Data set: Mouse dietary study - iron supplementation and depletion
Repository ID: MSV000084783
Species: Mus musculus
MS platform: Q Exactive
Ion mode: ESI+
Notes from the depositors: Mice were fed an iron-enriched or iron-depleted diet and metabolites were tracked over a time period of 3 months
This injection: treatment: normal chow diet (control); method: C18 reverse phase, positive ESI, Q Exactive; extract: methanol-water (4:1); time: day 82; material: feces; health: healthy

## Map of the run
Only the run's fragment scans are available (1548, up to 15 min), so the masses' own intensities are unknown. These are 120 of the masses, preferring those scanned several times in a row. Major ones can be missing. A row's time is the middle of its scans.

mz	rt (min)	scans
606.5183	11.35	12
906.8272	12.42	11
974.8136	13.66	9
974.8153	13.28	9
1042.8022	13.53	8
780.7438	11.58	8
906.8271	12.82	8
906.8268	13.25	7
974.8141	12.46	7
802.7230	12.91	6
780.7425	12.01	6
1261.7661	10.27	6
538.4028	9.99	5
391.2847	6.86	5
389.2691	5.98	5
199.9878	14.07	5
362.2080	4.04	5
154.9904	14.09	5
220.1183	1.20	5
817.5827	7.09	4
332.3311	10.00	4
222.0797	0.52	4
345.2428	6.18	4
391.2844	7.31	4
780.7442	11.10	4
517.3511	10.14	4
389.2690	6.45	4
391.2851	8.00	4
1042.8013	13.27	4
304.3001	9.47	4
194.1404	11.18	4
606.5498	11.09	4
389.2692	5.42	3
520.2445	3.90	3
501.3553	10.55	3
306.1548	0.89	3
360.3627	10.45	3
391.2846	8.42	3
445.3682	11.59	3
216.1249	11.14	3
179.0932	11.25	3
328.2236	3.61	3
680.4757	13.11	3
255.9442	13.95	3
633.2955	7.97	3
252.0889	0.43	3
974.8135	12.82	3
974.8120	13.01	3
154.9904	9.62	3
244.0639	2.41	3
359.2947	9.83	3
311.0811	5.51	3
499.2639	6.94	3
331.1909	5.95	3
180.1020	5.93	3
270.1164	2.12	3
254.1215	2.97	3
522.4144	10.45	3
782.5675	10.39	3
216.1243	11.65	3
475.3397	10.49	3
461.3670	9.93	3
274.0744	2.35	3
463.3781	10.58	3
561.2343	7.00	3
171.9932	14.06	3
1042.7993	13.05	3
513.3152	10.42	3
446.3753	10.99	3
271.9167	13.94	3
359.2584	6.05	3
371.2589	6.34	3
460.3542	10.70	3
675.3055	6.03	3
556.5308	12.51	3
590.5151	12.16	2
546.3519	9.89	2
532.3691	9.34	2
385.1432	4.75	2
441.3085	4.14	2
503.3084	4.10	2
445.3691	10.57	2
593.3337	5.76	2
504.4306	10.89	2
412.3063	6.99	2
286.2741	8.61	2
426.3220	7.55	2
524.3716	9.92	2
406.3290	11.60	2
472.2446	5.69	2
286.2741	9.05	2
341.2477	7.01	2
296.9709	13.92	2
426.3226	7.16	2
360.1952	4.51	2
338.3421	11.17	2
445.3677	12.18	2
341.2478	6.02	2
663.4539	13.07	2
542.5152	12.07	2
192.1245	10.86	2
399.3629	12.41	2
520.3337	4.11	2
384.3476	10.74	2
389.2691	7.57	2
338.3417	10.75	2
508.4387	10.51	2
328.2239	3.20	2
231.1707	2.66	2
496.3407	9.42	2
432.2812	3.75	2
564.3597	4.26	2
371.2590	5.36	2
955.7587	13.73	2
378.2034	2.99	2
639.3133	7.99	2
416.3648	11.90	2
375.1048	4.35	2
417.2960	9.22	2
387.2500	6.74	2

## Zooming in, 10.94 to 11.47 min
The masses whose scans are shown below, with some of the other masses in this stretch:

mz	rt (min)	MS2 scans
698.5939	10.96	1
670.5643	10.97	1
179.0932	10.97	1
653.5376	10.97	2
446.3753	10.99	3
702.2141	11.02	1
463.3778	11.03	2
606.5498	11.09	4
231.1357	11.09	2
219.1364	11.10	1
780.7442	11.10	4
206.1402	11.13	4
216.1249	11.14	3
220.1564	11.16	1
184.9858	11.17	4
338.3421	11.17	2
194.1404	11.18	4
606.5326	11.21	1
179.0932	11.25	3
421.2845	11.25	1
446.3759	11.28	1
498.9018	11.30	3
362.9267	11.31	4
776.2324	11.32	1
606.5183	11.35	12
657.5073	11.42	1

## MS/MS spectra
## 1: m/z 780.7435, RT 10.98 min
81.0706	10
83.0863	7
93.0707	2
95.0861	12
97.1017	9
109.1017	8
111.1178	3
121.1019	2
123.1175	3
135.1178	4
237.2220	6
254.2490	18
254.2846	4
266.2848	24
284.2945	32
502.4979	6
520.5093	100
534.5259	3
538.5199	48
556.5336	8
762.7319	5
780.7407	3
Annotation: Tentatively CCCCCCCCCCCCCCCC(O)C(CO)NC(=O)CC(CCCCCCCCCCCCC)OC(=O)CCCCCCCCCCCCCC or a related isomer (C49H97NO5, [M+H]+).
Peak formulas, by exact mass: 81.0706: C6H9+; 83.0863: C6H11+; 95.0861: C7H11+; 97.1017: C7H13+; 109.1017: C8H13+; 237.2220: C16H29O+; 254.2490: C16H32NO+; 266.2848: C18H36N+; 520.5093: C34H66NO2+; 538.5199: C34H68NO3+; 556.5336: C34H70NO4+; 780.7407: C49H98NO5+ precursor
Chance of each structure for C49H97NO5 [M+H]+: CCCCCCCCCCCCCCCC(O)C(CO)NC(=O)CC(CCCCCCCCCCCCC)OC(=O)CCCCCCCCCCCCCC 0.39; CCCCCCCCCCCCCCCC(O)C(CO)NC(=O)CCCCCCCCCCCCCCCOC(=O)CCCCCCCCCCCCCC 0.05; something else 0.56

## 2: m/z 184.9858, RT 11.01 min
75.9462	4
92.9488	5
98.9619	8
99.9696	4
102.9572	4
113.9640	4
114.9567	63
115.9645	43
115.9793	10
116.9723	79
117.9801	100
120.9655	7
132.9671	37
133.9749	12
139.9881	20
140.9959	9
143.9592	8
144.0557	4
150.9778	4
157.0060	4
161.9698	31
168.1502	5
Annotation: Reads as inorganic or metal-containing ion.

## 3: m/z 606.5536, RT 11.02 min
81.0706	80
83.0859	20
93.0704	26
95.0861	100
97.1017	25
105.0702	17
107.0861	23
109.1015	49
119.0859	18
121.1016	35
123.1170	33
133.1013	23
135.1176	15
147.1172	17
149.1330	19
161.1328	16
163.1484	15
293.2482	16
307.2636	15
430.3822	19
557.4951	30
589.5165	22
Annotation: Small ions: 163.1484 C12H19+, 161.1328 C12H17+, 149.1330 C11H17+, 147.1172 C11H15+, 135.1176 C10H15+, 133.1013 C10H13+, 123.1170 C9H15+, 121.1016 C9H13+, 119.0859 C9H11+, 109.1015 C8H13+, 107.0861 C8H11+, 105.0702 C8H9+, 97.1017 C7H13+, 95.0861 C7H11+, 93.0704 C7H9+, 83.0859 C6H11+, 81.0706 C6H9+.

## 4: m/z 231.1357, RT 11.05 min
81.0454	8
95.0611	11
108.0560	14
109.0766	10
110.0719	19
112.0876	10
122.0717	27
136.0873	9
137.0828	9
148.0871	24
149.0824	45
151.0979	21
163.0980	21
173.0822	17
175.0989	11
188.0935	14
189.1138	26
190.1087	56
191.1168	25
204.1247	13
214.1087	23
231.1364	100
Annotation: The ion is C11H15N6+. Another ion of the same compound would help confirm this.
Peak formulas, by exact mass: 81.0454: C4H5N2+; 95.0611: C5H7N2+; 108.0560: C5H6N3+; 109.0766: C6H9N2+; 110.0719: C5H8N3+; 112.0876: C5H10N3+; 122.0717: C6H8N3+; 136.0873: C7H10N3+ (C4H5N3 lost); 137.0828: C6H9N4+ (C5H6N2 lost); 148.0871: C8H10N3+ (C3H5N3 lost); 149.0824: C7H9N4+ (C4H6N2 lost); 151.0979: C7H11N4+ (C4H4N2 lost); 163.0980: C8H11N4+ (C3H4N2 lost); 173.0822: C9H9N4+ (C2H6N2 lost); 175.0989: C9H11N4+ (C2H4N2 lost); 188.0935: C9H10N5+ (C2H5N lost); 189.1138: C10H13N4+ (CH2N2 lost); 190.1087: C9H12N5+ (C2H3N lost); 191.1168: C9H13N5+•; 204.1247: C10H14N5+ (HCN lost); 214.1087: C11H12N5+ (NH3 lost); 231.1364: C11H15N6+ precursor

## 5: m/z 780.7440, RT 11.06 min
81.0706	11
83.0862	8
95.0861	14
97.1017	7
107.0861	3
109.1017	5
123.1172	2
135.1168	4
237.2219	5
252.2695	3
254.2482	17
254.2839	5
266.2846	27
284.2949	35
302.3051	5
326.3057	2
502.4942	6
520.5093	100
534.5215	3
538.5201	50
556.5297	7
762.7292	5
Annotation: Tentatively CCCCCCCCCCCCCCCC(O)C(CO)NC(=O)CC(CCCCCCCCCCCCC)OC(=O)CCCCCCCCCCCCCC or a related isomer (C49H97NO5, [M+H]+).
Peak formulas, by exact mass: 81.0706: C6H9+; 83.0862: C6H11+; 95.0861: C7H11+; 97.1017: C7H13+; 109.1017: C8H13+; 237.2219: C16H29O+; 254.2482: C16H32NO+; 266.2846: C18H36N+; 284.2949: C18H38NO+; 520.5093: C34H66NO2+; 538.5201: C34H68NO3+; 556.5297: C34H70NO4+
Chance of each structure for C49H97NO5 [M+H]+: CCCCCCCCCCCCCCCC(O)C(CO)NC(=O)CC(CCCCCCCCCCCCC)OC(=O)CCCCCCCCCCCCCC 0.39; CCCCCCCCCCCCCCCC(O)C(CO)NC(=O)CCCCCCCCCCCCCCCOC(=O)CCCCCCCCCCCCCC 0.05; something else 0.56

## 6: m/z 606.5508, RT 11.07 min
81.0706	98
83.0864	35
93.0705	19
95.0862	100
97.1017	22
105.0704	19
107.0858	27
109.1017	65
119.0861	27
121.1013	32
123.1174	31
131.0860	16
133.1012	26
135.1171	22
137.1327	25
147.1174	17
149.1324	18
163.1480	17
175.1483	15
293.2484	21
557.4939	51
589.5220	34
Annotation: Small ions: 163.1480 C12H19+, 149.1324 C11H17+, 147.1174 C11H15+, 137.1327 C10H17+, 135.1171 C10H15+, 133.1012 C10H13+, 131.0860 C10H11+, 123.1174 C9H15+, 121.1013 C9H13+, 119.0861 C9H11+, 109.1017 C8H13+, 107.0858 C8H11+, 105.0704 C8H9+, 97.1017 C7H13+, 95.0862 C7H11+, 93.0705 C7H9+, 83.0864 C6H11+, 81.0706 C6H9+.

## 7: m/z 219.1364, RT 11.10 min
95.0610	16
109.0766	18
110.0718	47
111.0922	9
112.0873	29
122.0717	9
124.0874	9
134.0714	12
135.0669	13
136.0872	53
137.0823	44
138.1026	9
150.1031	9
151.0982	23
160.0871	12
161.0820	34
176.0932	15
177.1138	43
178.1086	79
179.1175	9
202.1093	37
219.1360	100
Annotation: Best ion formula, uncertain: C10H15N6+.
Peak formulas, by exact mass: 95.0610: C5H7N2+; 109.0766: C6H9N2+; 110.0718: C5H8N3+; 111.0922: C6H11N2+; 112.0873: C5H10N3+; 122.0717: C6H8N3+ (C4H7N3 lost); 124.0874: C6H10N3+ (C4H5N3 lost); 134.0714: C7H8N3+ (C3H7N3 lost); 135.0669: C6H7N4+ (C4H8N2 lost); 136.0872: C7H10N3+ (C3H5N3 lost); 137.0823: C6H9N4+ (C4H6N2 lost); 138.1026: C7H12N3+ (C3H3N3 lost); 150.1031: C8H12N3+ (C2H3N3 lost); 151.0982: C7H11N4+ (C3H4N2 lost); 160.0871: C9H10N3+ (CH5N3 lost); 161.0820: C8H9N4+ (C2H6N2 lost); 176.0932: C8H10N5+ (C2H5N lost); 178.1086: C8H12N5+ (C2H3N lost); 202.1093: C10H12N5+ (NH3 lost); 219.1360: C10H15N6+ precursor

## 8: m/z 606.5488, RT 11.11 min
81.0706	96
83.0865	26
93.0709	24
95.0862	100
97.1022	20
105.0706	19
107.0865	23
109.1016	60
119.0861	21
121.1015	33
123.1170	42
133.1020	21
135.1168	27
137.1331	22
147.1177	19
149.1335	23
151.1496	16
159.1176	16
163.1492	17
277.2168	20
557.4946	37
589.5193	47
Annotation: Small ions: 163.1492 C12H19+, 159.1176 C12H15+, 149.1335 C11H17+, 147.1177 C11H15+, 137.1331 C10H17+, 135.1168 C10H15+, 133.1020 C10H13+, 123.1170 C9H15+, 121.1015 C9H13+, 119.0861 C9H11+, 109.1016 C8H13+, 105.0706 C8H9+, 95.0862 C7H11+, 81.0706 C6H9+. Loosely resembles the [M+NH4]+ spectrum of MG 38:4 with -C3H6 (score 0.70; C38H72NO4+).

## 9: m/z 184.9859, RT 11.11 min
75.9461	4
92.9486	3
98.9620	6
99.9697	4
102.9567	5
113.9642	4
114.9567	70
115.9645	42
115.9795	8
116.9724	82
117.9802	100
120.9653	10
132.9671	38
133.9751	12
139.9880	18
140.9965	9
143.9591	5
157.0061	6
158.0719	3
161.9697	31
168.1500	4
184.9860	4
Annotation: Reads as inorganic or metal-containing ion.

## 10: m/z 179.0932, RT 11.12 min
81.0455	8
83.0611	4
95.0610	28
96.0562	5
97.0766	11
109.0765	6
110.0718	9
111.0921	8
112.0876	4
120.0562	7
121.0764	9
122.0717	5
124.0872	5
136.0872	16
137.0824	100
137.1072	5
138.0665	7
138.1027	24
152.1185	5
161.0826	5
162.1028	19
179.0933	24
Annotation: C8H11N4O+; most likely C8H10N4O as [M+H]+. No structure assigned.
Peak formulas, by exact mass: 81.0455: C4H5N2+ (C4H6N2O lost); 83.0611: C4H7N2+ (C4H4N2O lost); 95.0610: C5H7N2+ (C3H4N2O lost); 96.0562: C4H6N3+ (C4H5NO lost); 97.0766: C5H9N2+ (C3H2N2O lost); 109.0765: C6H9N2+ (C2H2N2O lost); 110.0718: C5H8N3+ (C3H3NO lost); 111.0921: C6H11N2+ (C2N2O lost); 112.0876: C5H10N3+ (C3HNO lost); 120.0562: C6H6N3+ (C2H5NO lost); 121.0764: C7H9N2+ (CH2N2O lost); 122.0717: C6H8N3+ (C2H3NO lost); 124.0872: C6H10N3+ (C2HNO lost); 136.0872: C7H10N3+ (HNCO lost); 137.0824: C6H9N4+ (C2H2O lost); 138.0665: C6H8N3O+ (C2H3N lost); 161.0826: C8H9N4+ (H2O lost); 179.0933: C8H11N4O+ precursor

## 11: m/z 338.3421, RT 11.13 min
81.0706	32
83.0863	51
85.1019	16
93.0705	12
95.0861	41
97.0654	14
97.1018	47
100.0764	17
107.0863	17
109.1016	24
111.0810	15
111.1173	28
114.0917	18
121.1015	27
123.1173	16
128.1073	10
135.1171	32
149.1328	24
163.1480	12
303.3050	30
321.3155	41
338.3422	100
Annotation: C22H44NO+; most likely C22H43NO as [M+H]+. No structure assigned. Class: Fatty Acyls.
Peak formulas, by exact mass: 81.0706: C6H9+; 83.0863: C6H11+; 85.1019: C6H13+; 93.0705: C7H9+; 95.0861: C7H11+; 97.0654: C6H9O+; 97.1018: C7H13+; 100.0764: C5H10NO+; 107.0863: C8H11+; 109.1016: C8H13+; 111.0810: C7H11O+; 111.1173: C8H15+; 114.0917: C6H12NO+; 121.1015: C9H13+; 123.1173: C9H15+; 128.1073: C7H14NO+; 135.1171: C10H15+; 149.1328: C11H17+; 163.1480: C12H19+; 303.3050: C22H39+ (H2O + NH3 lost); 321.3155: C22H41O+ (NH3 lost); 338.3422: C22H44NO+ precursor

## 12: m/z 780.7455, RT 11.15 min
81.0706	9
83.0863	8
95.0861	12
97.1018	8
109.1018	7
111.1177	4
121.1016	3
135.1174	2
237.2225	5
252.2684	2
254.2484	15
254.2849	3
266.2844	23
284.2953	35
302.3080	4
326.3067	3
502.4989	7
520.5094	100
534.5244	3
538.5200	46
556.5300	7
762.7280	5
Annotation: Tentatively CCCCCCCCCCCCCCCC(O)C(CO)NC(=O)CC(CCCCCCCCCCCCC)OC(=O)CCCCCCCCCCCCCC or a related isomer (C49H97NO5, [M+H]+).
Peak formulas, by exact mass: 81.0706: C6H9+; 83.0863: C6H11+; 95.0861: C7H11+; 97.1018: C7H13+; 109.1018: C8H13+; 237.2225: C16H29O+; 254.2484: C16H32NO+; 266.2844: C18H36N+; 284.2953: C18H38NO+; 520.5094: C34H66NO2+; 538.5200: C34H68NO3+; 556.5300: C34H70NO4+
Chance of each structure for C49H97NO5 [M+H]+: CCCCCCCCCCCCCCCC(O)C(CO)NC(=O)CC(CCCCCCCCCCCCC)OC(=O)CCCCCCCCCCCCCC 0.39; CCCCCCCCCCCCCCCC(O)C(CO)NC(=O)CCCCCCCCCCCCCCCOC(=O)CCCCCCCCCCCCCC 0.05; something else 0.56

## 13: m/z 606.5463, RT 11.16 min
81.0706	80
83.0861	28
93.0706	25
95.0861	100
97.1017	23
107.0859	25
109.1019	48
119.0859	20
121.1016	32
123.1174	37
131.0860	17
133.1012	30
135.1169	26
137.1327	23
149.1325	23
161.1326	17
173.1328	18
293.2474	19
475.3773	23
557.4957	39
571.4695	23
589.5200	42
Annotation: Best formula C38H68O4 as [M+NH4]+; not identified further.
Peak formulas, by exact mass: 81.0706: C6H9+; 83.0861: C6H11+; 93.0706: C7H9+; 95.0861: C7H11+; 97.1017: C7H13+; 107.0859: C8H11+; 109.1019: C8H13+; 119.0859: C9H11+; 121.1016: C9H13+; 123.1174: C9H15+; 131.0860: C10H11+; 133.1012: C10H13+; 135.1169: C10H15+; 137.1327: C10H17+; 149.1325: C11H17+; 161.1326: C12H17+; 173.1328: C13H17+; 293.2474: C19H33O2+; 557.4957: C37H65O3+; 589.5200: C38H69O4+ (NH3 lost)

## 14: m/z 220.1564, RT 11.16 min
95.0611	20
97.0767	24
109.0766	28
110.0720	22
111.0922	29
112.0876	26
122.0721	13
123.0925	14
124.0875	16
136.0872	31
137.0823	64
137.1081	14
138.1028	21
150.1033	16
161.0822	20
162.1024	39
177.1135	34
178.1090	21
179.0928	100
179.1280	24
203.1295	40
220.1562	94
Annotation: Best ion formula, uncertain: C11H18N5+.
Peak formulas, by exact mass: 95.0611: C5H7N2+; 97.0767: C5H9N2+; 109.0766: C6H9N2+; 110.0720: C5H8N3+; 111.0922: C6H11N2+; 112.0876: C5H10N3+; 122.0721: C6H8N3+ (C5H10N2 lost); 123.0925: C7H11N2+ (C4H7N3 lost); 124.0875: C6H10N3+ (C5H8N2 lost); 136.0872: C7H10N3+ (C4H8N2 lost); 137.0823: C6H9N4+ (C5H9N lost); 137.1081: C8H13N2+ (C3H5N3 lost); 138.1028: C7H12N3+ (C4H6N2 lost); 150.1033: C8H12N3+ (C3H6N2 lost); 161.0822: C8H9N4+ (C3H9N lost); 162.1024: C9H12N3+ (C2H6N2 lost); 178.1090: C8H12N5+ (C3H6 lost); 203.1295: C11H15N4+ (NH3 lost); 220.1562: C11H18N5+ precursor

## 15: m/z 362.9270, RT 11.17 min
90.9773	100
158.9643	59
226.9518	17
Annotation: Reads as salt cluster ion.

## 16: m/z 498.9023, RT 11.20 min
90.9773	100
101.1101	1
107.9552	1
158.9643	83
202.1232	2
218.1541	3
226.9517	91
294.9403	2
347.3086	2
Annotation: Reads as salt cluster ion.

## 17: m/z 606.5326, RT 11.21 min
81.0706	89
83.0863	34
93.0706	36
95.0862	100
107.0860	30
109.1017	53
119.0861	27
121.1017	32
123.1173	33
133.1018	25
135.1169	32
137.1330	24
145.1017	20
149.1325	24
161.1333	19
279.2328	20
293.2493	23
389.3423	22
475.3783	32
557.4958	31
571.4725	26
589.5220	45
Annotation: Small ions: 161.1333 C12H17+, 149.1325 C11H17+, 145.1017 C11H13+, 137.1330 C10H17+, 135.1169 C10H15+, 133.1018 C10H13+, 123.1173 C9H15+, 121.1017 C9H13+, 119.0861 C9H11+, 109.1017 C8H13+, 107.0860 C8H11+, 95.0862 C7H11+, 93.0706 C7H9+, 83.0863 C6H11+, 81.0706 C6H9+.

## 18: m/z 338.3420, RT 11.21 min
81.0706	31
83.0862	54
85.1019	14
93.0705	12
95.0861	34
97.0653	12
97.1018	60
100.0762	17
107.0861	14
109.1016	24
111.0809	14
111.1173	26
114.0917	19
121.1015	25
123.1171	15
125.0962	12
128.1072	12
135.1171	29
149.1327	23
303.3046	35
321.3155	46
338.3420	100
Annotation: C22H44NO+; most likely C22H43NO as [M+H]+. No structure assigned.
Peak formulas, by exact mass: 81.0706: C6H9+; 83.0862: C6H11+; 85.1019: C6H13+; 93.0705: C7H9+; 95.0861: C7H11+; 97.0653: C6H9O+; 97.1018: C7H13+; 100.0762: C5H10NO+; 107.0861: C8H11+; 109.1016: C8H13+; 111.0809: C7H11O+; 111.1173: C8H15+; 114.0917: C6H12NO+; 121.1015: C9H13+; 123.1171: C9H15+; 125.0962: C8H13O+; 128.1072: C7H14NO+; 135.1171: C10H15+; 149.1327: C11H17+; 303.3046: C22H39+ (H2O + NH3 lost); 321.3155: C22H41O+ (NH3 lost); 338.3420: C22H44NO+ precursor

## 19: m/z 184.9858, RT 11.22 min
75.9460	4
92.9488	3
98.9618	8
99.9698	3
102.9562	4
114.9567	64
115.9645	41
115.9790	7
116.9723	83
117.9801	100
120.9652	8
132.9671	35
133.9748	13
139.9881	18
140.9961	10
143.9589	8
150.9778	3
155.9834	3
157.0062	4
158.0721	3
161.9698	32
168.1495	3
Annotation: Reads as inorganic or metal-containing ion.

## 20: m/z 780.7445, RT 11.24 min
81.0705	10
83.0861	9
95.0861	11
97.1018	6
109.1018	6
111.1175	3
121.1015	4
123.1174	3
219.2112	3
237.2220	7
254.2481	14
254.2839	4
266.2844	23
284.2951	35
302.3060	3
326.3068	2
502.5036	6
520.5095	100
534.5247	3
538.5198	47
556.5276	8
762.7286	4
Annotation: Tentatively CCCCCCCCCCCCCCCC(O)C(CO)NC(=O)CC(CCCCCCCCCCCCC)OC(=O)CCCCCCCCCCCCCC or a related isomer (C49H97NO5, [M+H]+). Class: Fatty Acyls.
Peak formulas, by exact mass: 81.0705: C6H9+; 83.0861: C6H11+; 95.0861: C7H11+; 97.1018: C7H13+; 109.1018: C8H13+; 237.2220: C16H29O+; 254.2481: C16H32NO+; 266.2844: C18H36N+; 284.2951: C18H38NO+; 520.5095: C34H66NO2+; 538.5198: C34H68NO3+
Chance of each structure for C49H97NO5 [M+H]+: CCCCCCCCCCCCCCCC(O)C(CO)NC(=O)CC(CCCCCCCCCCCCC)OC(=O)CCCCCCCCCCCCCC 0.39; CCCCCCCCCCCCCCCC(O)C(CO)NC(=O)CCCCCCCCCCCCCCCOC(=O)CCCCCCCCCCCCCC 0.05; something else 0.56

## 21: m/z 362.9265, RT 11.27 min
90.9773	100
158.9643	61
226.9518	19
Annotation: Reads as salt cluster ion.

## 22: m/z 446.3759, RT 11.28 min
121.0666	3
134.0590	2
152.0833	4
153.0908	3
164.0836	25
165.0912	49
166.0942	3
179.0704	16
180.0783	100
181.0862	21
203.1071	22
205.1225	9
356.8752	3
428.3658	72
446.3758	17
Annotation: Precursor loses H2O to 428.3658. Formula candidates: C25H53NO3P+, score 0.19.

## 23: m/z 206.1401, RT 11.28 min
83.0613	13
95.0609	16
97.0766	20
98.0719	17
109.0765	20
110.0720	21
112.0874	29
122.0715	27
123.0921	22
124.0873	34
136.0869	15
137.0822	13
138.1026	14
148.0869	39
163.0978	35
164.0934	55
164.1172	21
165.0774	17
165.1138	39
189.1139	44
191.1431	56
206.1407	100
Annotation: The ion is C10H16N5+.
Peak formulas, by exact mass: 83.0613: C4H7N2+; 95.0609: C5H7N2+; 97.0766: C5H9N2+; 98.0719: C4H8N3+; 109.0765: C6H9N2+ (C4H7N3 lost); 110.0720: C5H8N3+ (C5H8N2 lost); 112.0874: C5H10N3+ (C5H6N2 lost); 122.0715: C6H8N3+ (C4H8N2 lost); 123.0921: C7H11N2+ (C3H5N3 lost); 124.0873: C6H10N3+ (C4H6N2 lost); 136.0869: C7H10N3+ (C3H6N2 lost); 137.0822: C6H9N4+ (C4H7N lost); 138.1026: C7H12N3+ (C3H4N2 lost); 148.0869: C8H10N3+ (C2H6N2 lost); 163.0978: C8H11N4+ (C2H5N lost); 164.0934: C7H10N5+ (C3H6 lost); 165.1138: C8H13N4+ (C2H3N lost); 189.1139: C10H13N4+ (NH3 lost); 206.1407: C10H16N5+ precursor

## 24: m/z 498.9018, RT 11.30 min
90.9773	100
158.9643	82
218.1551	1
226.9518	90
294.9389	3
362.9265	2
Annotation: Reads as salt cluster ion.

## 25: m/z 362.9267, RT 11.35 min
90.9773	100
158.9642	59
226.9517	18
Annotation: Reads as salt cluster ion.

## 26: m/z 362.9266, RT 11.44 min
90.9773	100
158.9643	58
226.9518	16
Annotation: Reads as salt cluster ion.

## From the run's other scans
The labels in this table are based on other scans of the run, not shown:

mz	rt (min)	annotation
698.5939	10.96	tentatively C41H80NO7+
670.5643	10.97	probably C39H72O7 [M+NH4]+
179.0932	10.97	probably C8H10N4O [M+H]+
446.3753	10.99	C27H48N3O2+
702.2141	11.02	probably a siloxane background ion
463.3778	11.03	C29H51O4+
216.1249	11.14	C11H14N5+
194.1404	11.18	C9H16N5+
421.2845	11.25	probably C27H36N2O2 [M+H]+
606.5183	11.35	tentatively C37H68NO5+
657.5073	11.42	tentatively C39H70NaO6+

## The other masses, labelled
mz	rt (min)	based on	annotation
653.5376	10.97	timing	probably [M+H]+ of the molecule that gives 670.5643 (C39H72O7)
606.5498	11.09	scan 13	probably C38H68O4 [M+NH4]+
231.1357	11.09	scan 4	probably C11H15N6+
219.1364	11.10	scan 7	tentatively C10H15N6+
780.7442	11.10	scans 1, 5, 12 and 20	tentatively CCCCCCCCCCCCCCCC(O)C(CO)NC(=O)CC(CCCCCCCCCCCCC)OC(=O)CCCCCCCCCCCCCC or an isomer, C49H97NO5 [M+H]+
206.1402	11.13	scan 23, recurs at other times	C10H16N5+ (perhaps background, or a peak's tail)
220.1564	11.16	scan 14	tentatively C11H18N5+
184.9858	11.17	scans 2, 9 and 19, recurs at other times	probably an inorganic or metal-containing ion (perhaps background, or a peak's tail)
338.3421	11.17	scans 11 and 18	probably C22H43NO [M+H]+
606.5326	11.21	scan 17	no label
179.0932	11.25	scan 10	probably C8H10N4O [M+H]+
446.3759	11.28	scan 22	no label
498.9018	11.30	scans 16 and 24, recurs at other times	probably a salt cluster ion (perhaps background, or a peak's tail)
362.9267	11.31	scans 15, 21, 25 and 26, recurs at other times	probably a salt cluster ion (perhaps background, or a peak's tail)
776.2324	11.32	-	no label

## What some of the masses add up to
- At 10.97 min, 2 masses probably come from one molecule, C39H72O7: 670.5643 [M+NH4]+ and 653.5376 [M+H]+.